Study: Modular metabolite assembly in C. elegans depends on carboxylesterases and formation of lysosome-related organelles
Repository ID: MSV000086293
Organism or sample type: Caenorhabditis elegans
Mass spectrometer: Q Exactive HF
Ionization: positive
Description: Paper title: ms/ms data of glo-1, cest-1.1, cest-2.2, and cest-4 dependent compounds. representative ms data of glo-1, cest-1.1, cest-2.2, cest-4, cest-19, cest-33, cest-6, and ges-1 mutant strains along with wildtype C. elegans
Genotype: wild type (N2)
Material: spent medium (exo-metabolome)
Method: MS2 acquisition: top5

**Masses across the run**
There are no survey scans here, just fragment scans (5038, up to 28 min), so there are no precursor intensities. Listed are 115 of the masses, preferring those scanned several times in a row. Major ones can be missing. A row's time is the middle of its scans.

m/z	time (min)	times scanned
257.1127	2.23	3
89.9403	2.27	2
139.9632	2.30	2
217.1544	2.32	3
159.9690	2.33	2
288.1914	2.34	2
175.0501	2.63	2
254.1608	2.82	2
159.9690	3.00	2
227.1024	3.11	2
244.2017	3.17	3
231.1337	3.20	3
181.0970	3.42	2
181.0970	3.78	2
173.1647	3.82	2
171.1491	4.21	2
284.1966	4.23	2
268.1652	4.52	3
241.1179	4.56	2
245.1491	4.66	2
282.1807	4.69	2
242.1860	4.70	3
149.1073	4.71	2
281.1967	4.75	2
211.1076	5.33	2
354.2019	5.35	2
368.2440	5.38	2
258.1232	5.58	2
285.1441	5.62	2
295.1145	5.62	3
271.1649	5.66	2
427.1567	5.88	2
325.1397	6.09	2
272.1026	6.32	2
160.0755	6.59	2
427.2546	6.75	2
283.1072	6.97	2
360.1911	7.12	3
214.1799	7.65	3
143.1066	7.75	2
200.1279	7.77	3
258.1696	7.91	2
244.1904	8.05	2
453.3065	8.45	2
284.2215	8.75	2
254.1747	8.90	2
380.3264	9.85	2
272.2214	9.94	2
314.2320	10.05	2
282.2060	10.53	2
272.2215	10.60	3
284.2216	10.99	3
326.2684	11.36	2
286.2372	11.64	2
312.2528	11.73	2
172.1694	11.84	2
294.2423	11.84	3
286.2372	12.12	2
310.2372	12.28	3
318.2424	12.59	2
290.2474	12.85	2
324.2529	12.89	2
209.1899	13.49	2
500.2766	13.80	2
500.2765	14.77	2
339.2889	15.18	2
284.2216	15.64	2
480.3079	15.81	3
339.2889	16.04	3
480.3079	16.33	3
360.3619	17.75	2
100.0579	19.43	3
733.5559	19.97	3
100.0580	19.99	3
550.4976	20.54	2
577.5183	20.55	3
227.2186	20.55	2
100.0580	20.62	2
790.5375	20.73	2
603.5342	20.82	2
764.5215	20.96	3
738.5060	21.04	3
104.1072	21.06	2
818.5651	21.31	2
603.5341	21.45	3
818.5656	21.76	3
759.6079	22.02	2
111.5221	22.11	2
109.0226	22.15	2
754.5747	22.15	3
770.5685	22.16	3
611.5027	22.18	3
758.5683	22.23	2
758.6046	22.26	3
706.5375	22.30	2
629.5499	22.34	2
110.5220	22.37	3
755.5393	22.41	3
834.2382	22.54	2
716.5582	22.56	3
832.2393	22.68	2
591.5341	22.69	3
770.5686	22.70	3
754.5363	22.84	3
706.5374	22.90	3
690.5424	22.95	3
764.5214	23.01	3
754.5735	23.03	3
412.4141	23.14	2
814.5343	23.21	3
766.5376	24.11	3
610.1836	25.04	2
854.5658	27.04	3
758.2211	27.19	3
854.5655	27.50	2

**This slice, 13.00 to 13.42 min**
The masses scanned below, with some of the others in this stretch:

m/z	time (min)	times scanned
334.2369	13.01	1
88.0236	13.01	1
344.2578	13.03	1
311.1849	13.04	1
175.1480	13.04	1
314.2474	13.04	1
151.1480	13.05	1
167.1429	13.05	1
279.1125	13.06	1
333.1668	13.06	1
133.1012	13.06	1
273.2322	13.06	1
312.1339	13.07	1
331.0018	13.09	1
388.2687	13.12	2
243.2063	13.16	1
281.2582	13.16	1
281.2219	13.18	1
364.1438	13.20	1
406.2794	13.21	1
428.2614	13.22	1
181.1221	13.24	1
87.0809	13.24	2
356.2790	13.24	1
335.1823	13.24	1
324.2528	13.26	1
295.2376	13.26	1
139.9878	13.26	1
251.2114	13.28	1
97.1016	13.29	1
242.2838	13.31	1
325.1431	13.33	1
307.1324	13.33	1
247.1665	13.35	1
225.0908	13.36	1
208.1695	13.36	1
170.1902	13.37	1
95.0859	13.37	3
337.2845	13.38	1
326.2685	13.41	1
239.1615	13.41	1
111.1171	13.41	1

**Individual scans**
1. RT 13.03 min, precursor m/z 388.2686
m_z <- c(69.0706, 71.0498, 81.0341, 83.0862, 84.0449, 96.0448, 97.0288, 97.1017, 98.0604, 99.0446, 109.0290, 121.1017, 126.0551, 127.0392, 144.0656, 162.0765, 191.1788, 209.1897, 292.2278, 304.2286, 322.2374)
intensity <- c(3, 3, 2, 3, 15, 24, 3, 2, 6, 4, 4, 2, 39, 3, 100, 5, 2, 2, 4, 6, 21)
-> The ion is C20H38NO6+.
Fragment ions: 304.2286 C19H30NO2+ | 292.2278 C18H30NO2+ | 162.0765 C6H12NO4+ | 144.0656 C6H10NO3+ | 126.0551 C6H8NO2+ | 109.0290 C6H5O2+ | 98.0604 C5H8NO+ | 96.0448 C5H6NO+ | 84.0449 C4H6NO+

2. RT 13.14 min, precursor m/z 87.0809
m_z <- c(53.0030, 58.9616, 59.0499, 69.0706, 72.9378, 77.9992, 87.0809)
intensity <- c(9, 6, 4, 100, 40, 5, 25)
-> The ion is C5H11O+.
Fragment ions: 87.0809 C5H11O+ (precursor) | 69.0706 C5H9+ (loss of H2O)
Possible structures for C5H10O [M+H]+ (probability): Cyclopentanol, OC1CCCC1 0.18 | 2-methyl-3-buten-2-ol, C=CC(C)(C)O 0.05 | 2-Methyltetrahydrofuran, CC1CCCO1 0.05 | 3-Methyl-3-buten-2-ol, (R)-, C=C(C)C(C)O 0.03 | not listed 0.69

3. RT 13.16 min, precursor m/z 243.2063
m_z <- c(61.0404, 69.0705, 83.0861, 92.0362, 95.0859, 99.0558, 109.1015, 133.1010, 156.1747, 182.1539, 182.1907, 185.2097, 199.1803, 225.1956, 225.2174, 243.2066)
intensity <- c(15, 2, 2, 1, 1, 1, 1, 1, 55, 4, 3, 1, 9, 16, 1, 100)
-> The ion is C13H27N2O2+.
Fragment ions: 243.2066 C13H27N2O2+ (precursor) | 199.1803 C11H23N2O+ (loss of C2H4O) | 182.1907 C12H24N+ (loss of CH3NO2) | 182.1539 C11H20NO+ (loss of C2H7NO) | 156.1747 C10H22N+ (loss of C3H5NO2) | 83.0861 C6H11+ | 69.0705 C5H9+

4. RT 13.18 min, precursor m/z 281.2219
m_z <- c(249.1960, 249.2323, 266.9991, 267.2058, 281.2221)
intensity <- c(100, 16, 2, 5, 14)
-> Likely formula C16H28N2O2 ([M+H]+, ion C16H29N2O2+).
Fragment ions: 281.2221 C16H29N2O2+ (precursor) | 249.1960 C15H25N2O+ (loss of CH4O)

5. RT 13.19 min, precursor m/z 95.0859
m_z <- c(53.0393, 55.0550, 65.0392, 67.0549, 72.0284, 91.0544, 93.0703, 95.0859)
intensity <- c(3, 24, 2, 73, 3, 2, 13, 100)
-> The ion is C7H11+.
Fragment ions: 95.0859 C7H11+ (precursor) | 67.0549 C5H7+ (loss of C2H4) | 55.0550 C4H7+ (loss of C3H4) | 53.0393 C4H5+ (loss of C3H6)
Possible structures for C7H12O [M+H-H2O]+ (probability): 2E,4Z-Heptadien-1-ol, CCC=CC=CCO 0.13 | not listed 0.87

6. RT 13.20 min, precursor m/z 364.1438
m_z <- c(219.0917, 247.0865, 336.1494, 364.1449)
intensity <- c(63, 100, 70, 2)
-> Likely formula C24H17N3O ([M+H]+, ion C24H18N3O+). Class: Indoles and derivatives.
Fragment ions: 364.1449 C24H18N3O+ (precursor) | 247.0865 C16H11N2O+ | 219.0917 C15H11N2+

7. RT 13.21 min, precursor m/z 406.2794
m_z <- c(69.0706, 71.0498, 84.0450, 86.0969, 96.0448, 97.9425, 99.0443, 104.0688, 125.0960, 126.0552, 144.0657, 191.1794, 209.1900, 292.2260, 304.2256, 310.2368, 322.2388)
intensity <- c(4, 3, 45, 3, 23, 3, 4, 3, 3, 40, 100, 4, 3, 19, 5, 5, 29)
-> The ion is C20H40NO7+.
Fragment ions: 322.2388 C19H32NO3+ | 144.0657 C6H10NO3+ | 126.0552 C6H8NO2+ | 96.0448 C5H6NO+ | 84.0450 C4H6NO+ | 69.0706 C5H9+

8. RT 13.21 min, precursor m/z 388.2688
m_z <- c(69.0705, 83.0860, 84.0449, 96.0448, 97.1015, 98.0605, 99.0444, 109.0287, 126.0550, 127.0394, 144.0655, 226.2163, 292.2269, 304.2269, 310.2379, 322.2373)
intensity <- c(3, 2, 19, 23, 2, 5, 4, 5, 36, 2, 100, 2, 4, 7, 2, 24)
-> The ion is C20H38NO6+.
Fragment ions: 144.0655 C6H10NO3+ | 126.0550 C6H8NO2+ | 109.0287 C6H5O2+ | 98.0605 C5H8NO+ | 96.0448 C5H6NO+ | 84.0449 C4H6NO+

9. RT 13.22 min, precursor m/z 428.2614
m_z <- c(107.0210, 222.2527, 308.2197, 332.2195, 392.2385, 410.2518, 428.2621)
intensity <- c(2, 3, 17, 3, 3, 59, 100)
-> Likely formula C20H39NO7 ([M+Na]+, ion C20H39NNaO7+). Another ion of the same compound would help confirm this.
Fragment ions: 428.2621 C20H39NNaO7+ (precursor) | 410.2518 C20H37NNaO6+ (loss of H2O) | 308.2197 C16H31NNaO3+

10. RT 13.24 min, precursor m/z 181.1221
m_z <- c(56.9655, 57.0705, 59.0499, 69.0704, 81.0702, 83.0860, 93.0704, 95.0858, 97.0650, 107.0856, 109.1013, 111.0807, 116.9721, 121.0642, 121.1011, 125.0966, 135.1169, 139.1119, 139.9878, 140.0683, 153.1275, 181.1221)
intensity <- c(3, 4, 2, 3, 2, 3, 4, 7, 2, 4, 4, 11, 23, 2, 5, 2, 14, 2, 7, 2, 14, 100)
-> The ion is C11H17O2+.
Fragment ions: 181.1221 C11H17O2+ (precursor) | 153.1275 C10H17O+ (loss of CO) | 139.1119 C9H15O+ (loss of C2H2O) | 135.1169 C10H15+ (loss of CH2O2) | 125.0966 C8H13O+ (loss of C3H4O) | 121.1011 C9H13+ (loss of C2H4O2) | 121.0642 C8H9O+ (loss of C3H8O) | 111.0807 C7H11O+ (loss of C4H6O) | 109.1013 C8H13+ (loss of C3H4O2) | 107.0856 C8H11+ (loss of C3H6O2) | 97.0650 C6H9O+ (loss of C5H8O) | 95.0858 C7H11+ (loss of C4H6O2) | 93.0704 C7H9+ (loss of C4H8O2) | 83.0860 C6H11+ (loss of C5H6O2) | 81.0702 C6H9+ | 69.0704 C5H9+ | 59.0499 C3H7O+ | 57.0705 C4H9+

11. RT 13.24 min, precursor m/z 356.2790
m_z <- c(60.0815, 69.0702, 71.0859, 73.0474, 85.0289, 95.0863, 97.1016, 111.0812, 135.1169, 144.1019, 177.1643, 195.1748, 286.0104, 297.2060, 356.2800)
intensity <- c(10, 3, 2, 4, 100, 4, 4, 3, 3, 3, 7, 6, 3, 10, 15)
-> CAR 13:1, C20H37NO4, [M+H]+; acylcarnitine by its class-specific fragments.
Fragment ions: 356.2800 C20H38NO4+ (precursor) | 297.2060 C17H29O4+ (loss of C3H9N) | 195.1748 C13H23O+ | 177.1643 C13H21+ | 85.0289 C4H5O2+ | 60.0815 C3H10N+

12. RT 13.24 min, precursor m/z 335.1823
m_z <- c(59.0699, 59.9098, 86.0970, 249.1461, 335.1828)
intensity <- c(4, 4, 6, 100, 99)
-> Tentative composition C17H28NaO5+.
Fragment ions: 335.1828 C17H28NaO5+ (precursor) | 249.1461 C13H22NaO3+ (loss of C4H6O2)
Possible structures for C17H28O5 [M+Na]+ (probability): Arteether, CCOC1OC2OC3(C)CCC4C(C)CCC(C1C)C24OO3 0.48 | not listed 0.52

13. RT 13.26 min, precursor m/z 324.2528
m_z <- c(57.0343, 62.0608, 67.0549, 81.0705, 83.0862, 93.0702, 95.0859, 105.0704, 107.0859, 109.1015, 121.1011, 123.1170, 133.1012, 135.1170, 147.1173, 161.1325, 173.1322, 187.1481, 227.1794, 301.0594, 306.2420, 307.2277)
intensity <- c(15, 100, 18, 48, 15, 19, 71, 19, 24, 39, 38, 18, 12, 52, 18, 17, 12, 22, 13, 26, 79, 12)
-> The ion is C19H34NO3+.
Fragment ions: 307.2277 C19H31O3+ (loss of NH3) | 227.1794 C17H23+ | 173.1322 C13H17+ | 161.1325 C12H17+ | 147.1173 C11H15+ | 135.1170 C10H15+ | 133.1012 C10H13+ | 123.1170 C9H15+ | 121.1011 C9H13+ | 109.1015 C8H13+ | 107.0859 C8H11+ | 105.0704 C8H9+ | 95.0859 C7H11+ | 93.0702 C7H9+ | 83.0862 C6H11+ | 81.0705 C6H9+ | 67.0549 C5H7+ | 62.0608 C2H8NO+ | 57.0343 C3H5O+

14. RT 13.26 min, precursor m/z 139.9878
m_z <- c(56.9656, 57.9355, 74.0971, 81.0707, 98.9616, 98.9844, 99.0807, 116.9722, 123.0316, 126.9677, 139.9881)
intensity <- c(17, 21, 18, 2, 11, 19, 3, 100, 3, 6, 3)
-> Reads as inorganic or metal-containing ion.

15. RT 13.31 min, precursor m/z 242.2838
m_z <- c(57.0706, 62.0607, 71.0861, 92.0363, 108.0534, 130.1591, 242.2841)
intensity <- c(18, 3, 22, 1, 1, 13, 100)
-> The ion is C16H36N+. Class: Organonitrogen compounds.
Fragment ions: 242.2841 C16H36N+ (precursor) | 130.1591 C8H20N+ | 71.0861 C5H11+ | 57.0706 C4H9+

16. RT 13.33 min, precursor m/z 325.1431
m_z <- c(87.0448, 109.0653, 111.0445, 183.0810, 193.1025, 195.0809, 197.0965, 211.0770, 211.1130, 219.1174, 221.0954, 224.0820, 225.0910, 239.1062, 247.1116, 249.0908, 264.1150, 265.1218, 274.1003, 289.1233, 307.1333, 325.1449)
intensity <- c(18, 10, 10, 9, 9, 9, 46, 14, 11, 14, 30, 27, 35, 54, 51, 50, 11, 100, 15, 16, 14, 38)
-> The ion is C20H21O4+.
Fragment ions: 325.1449 C20H21O4+ (precursor) | 307.1333 C20H19O3+ (loss of H2O) | 289.1233 C20H17O2+ (loss of 2 H2O) | 274.1003 C19H14O2+• | 264.1150 C18H16O2+• | 249.0908 C17H13O2+ (loss of C3H8O2) | 247.1116 C18H15O+ (loss of C2H6O3) | 225.0910 C15H13O2+ | 219.1174 C17H15+ | 211.1130 C15H15O+ | 197.0965 C14H13O+ | 195.0809 C14H11O+ | 193.1025 C15H13+ | 183.0810 C13H11O+ | 111.0445 C6H7O2+ | 109.0653 C7H9O+ | 87.0448 C4H7O2+

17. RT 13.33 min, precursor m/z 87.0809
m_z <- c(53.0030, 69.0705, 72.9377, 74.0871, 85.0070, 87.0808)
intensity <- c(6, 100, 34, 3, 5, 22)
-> The ion is C5H11O+.
Fragment ions: 87.0808 C5H11O+ (precursor) | 69.0705 C5H9+ (loss of H2O)
Possible structures for C5H10O [M+H]+ (probability): Cyclopentanol, OC1CCCC1 0.18 | 2-methyl-3-buten-2-ol, C=CC(C)(C)O 0.05 | 2-Methyltetrahydrofuran, CC1CCCO1 0.05 | 3-Methyl-3-buten-2-ol, (R)-, C=C(C)C(C)O 0.03 | not listed 0.69

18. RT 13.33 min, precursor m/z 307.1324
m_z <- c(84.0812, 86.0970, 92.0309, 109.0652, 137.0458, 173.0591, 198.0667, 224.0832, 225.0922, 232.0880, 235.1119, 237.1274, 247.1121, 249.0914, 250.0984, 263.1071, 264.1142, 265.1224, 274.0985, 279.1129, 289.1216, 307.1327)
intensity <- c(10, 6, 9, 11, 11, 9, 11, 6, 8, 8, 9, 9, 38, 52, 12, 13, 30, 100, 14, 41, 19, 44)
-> The ion is C20H19O3+.
Fragment ions: 307.1327 C20H19O3+ (precursor) | 265.1224 C18H17O2+ (loss of C2H2O) | 263.1071 C18H15O2+ (loss of C2H4O) | 249.0914 C17H13O2+ (loss of C3H6O) | 247.1121 C18H15O+ (loss of C2H4O2) | 237.1274 C17H17O+ (loss of C3H2O2) | 235.1119 C17H15O+ (loss of C3H4O2) | 225.0922 C15H13O2+ (loss of C5H6O) | 109.0652 C7H9O+

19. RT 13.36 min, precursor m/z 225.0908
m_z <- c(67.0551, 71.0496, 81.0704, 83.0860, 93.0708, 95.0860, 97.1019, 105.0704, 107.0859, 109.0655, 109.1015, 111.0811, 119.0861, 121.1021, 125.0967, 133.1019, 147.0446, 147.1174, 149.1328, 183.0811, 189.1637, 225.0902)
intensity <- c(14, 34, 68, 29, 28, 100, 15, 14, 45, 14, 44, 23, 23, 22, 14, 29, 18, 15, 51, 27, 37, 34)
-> Likely formula C15H12O2 ([M+H]+, ion C15H13O2+).

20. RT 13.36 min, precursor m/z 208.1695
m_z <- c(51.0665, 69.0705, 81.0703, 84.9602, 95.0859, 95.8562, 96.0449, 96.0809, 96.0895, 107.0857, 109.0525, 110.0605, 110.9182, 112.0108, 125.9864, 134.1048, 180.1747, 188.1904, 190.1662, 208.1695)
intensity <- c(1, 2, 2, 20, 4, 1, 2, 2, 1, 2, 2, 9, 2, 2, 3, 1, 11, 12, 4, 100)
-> Tentative composition C13H22NO+.

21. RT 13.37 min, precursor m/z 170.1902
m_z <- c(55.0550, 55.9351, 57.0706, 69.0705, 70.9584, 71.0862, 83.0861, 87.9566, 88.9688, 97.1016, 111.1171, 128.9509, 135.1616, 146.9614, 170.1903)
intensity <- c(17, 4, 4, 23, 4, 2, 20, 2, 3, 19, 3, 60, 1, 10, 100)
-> The ion is C11H24N+.
Fragment ions: 170.1903 C11H24N+ (precursor) | 111.1171 C8H15+ (loss of C3H9N) | 97.1016 C7H13+ (loss of C4H11N) | 83.0861 C6H11+ (loss of C5H13N) | 69.0705 C5H9+ | 57.0706 C4H9+ | 55.0550 C4H7+

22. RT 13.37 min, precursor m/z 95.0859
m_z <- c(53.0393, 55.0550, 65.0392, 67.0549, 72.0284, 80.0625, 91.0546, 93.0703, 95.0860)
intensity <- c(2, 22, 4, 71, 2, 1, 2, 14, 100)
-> The ion is C7H11+.
Fragment ions: 95.0860 C7H11+ (precursor) | 67.0549 C5H7+ (loss of C2H4) | 65.0392 C5H5+ (loss of C2H6) | 55.0550 C4H7+ (loss of C3H4)
Possible structures for C7H12O [M+H-H2O]+ (probability): 2E,4Z-Heptadien-1-ol, CCC=CC=CCO 0.13 | not listed 0.87

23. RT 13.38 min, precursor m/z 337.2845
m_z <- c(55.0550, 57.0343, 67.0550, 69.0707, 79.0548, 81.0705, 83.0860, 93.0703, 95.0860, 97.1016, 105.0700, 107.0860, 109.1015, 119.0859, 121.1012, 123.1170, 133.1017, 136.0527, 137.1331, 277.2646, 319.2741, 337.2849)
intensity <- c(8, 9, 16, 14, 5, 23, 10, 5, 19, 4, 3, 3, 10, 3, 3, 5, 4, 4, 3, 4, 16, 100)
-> Tentative composition C20H37N2O2+.
Fragment ions: 337.2849 C20H37N2O2+ (precursor) | 277.2646 C18H33N2+ (loss of C2H4O2) | 137.1331 C10H17+ | 136.0527 C8H8O2+• | 133.1017 C10H13+ | 123.1170 C9H15+ | 121.1012 C9H13+ | 119.0859 C9H11+ | 109.1015 C8H13+ | 107.0860 C8H11+ | 105.0700 C8H9+ | 97.1016 C7H13+ | 95.0860 C7H11+ | 93.0703 C7H9+ | 83.0860 C6H11+ | 81.0705 C6H9+ | 79.0548 C6H7+ | 69.0707 C5H9+ | 67.0550 C5H7+ | 57.0343 C3H5O+ | 55.0550 C4H7+

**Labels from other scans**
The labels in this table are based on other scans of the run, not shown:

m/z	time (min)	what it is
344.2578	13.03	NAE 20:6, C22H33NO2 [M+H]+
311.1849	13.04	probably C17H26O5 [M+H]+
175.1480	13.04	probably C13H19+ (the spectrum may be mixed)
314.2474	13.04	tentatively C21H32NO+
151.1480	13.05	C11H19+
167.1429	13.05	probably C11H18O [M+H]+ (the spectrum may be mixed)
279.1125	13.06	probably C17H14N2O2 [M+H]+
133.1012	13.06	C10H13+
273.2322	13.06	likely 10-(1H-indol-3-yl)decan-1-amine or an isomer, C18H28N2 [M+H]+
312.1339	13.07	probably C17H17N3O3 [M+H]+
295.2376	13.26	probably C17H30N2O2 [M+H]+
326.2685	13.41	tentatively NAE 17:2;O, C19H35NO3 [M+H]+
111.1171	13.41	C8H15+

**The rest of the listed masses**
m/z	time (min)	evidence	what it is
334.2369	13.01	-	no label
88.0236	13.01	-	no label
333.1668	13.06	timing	probably [M+Na]+ of the molecule that gives 311.1849 (C17H26O5)
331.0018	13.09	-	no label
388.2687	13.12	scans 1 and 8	C20H38NO6+
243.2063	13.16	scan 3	C13H27N2O2+
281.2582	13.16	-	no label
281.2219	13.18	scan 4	probably C16H28N2O2 [M+H]+
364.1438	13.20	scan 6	probably C24H17N3O [M+H]+
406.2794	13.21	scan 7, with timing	probably [M+H]+ of the molecule that gives 428.2614 (C20H39NO7)
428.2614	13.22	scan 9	probably C20H39NO7 [M+Na]+
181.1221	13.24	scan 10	C11H17O2+
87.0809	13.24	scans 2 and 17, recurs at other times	C5H11O+ (perhaps background, or a peak's tail)
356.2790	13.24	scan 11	CAR 13:1, C20H37NO4 [M+H]+
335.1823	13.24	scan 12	tentatively C17H28NaO5+
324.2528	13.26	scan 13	C19H34NO3+
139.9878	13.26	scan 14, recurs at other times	probably an inorganic or metal-containing ion (perhaps background, or a peak's tail)
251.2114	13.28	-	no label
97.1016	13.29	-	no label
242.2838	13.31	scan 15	C16H36N+
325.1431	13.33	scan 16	C20H21O4+
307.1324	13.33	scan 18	C20H19O3+
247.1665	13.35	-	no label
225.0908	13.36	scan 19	probably C15H12O2 [M+H]+
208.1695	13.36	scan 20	tentatively C13H22NO+
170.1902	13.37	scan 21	C11H24N+
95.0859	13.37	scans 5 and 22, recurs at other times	C7H11+ (perhaps background, or a peak's tail)
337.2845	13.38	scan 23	tentatively C20H37N2O2+
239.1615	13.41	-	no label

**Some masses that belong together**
- At 13.04 min, 2 masses probably come from one molecule, C17H26O5: 311.1849 [M+H]+ and 333.1668 [M+Na]+.
- At 13.22 min, 2 masses probably come from one molecule, C20H39NO7: 428.2614 [M+Na]+ and 406.2794 [M+H]+.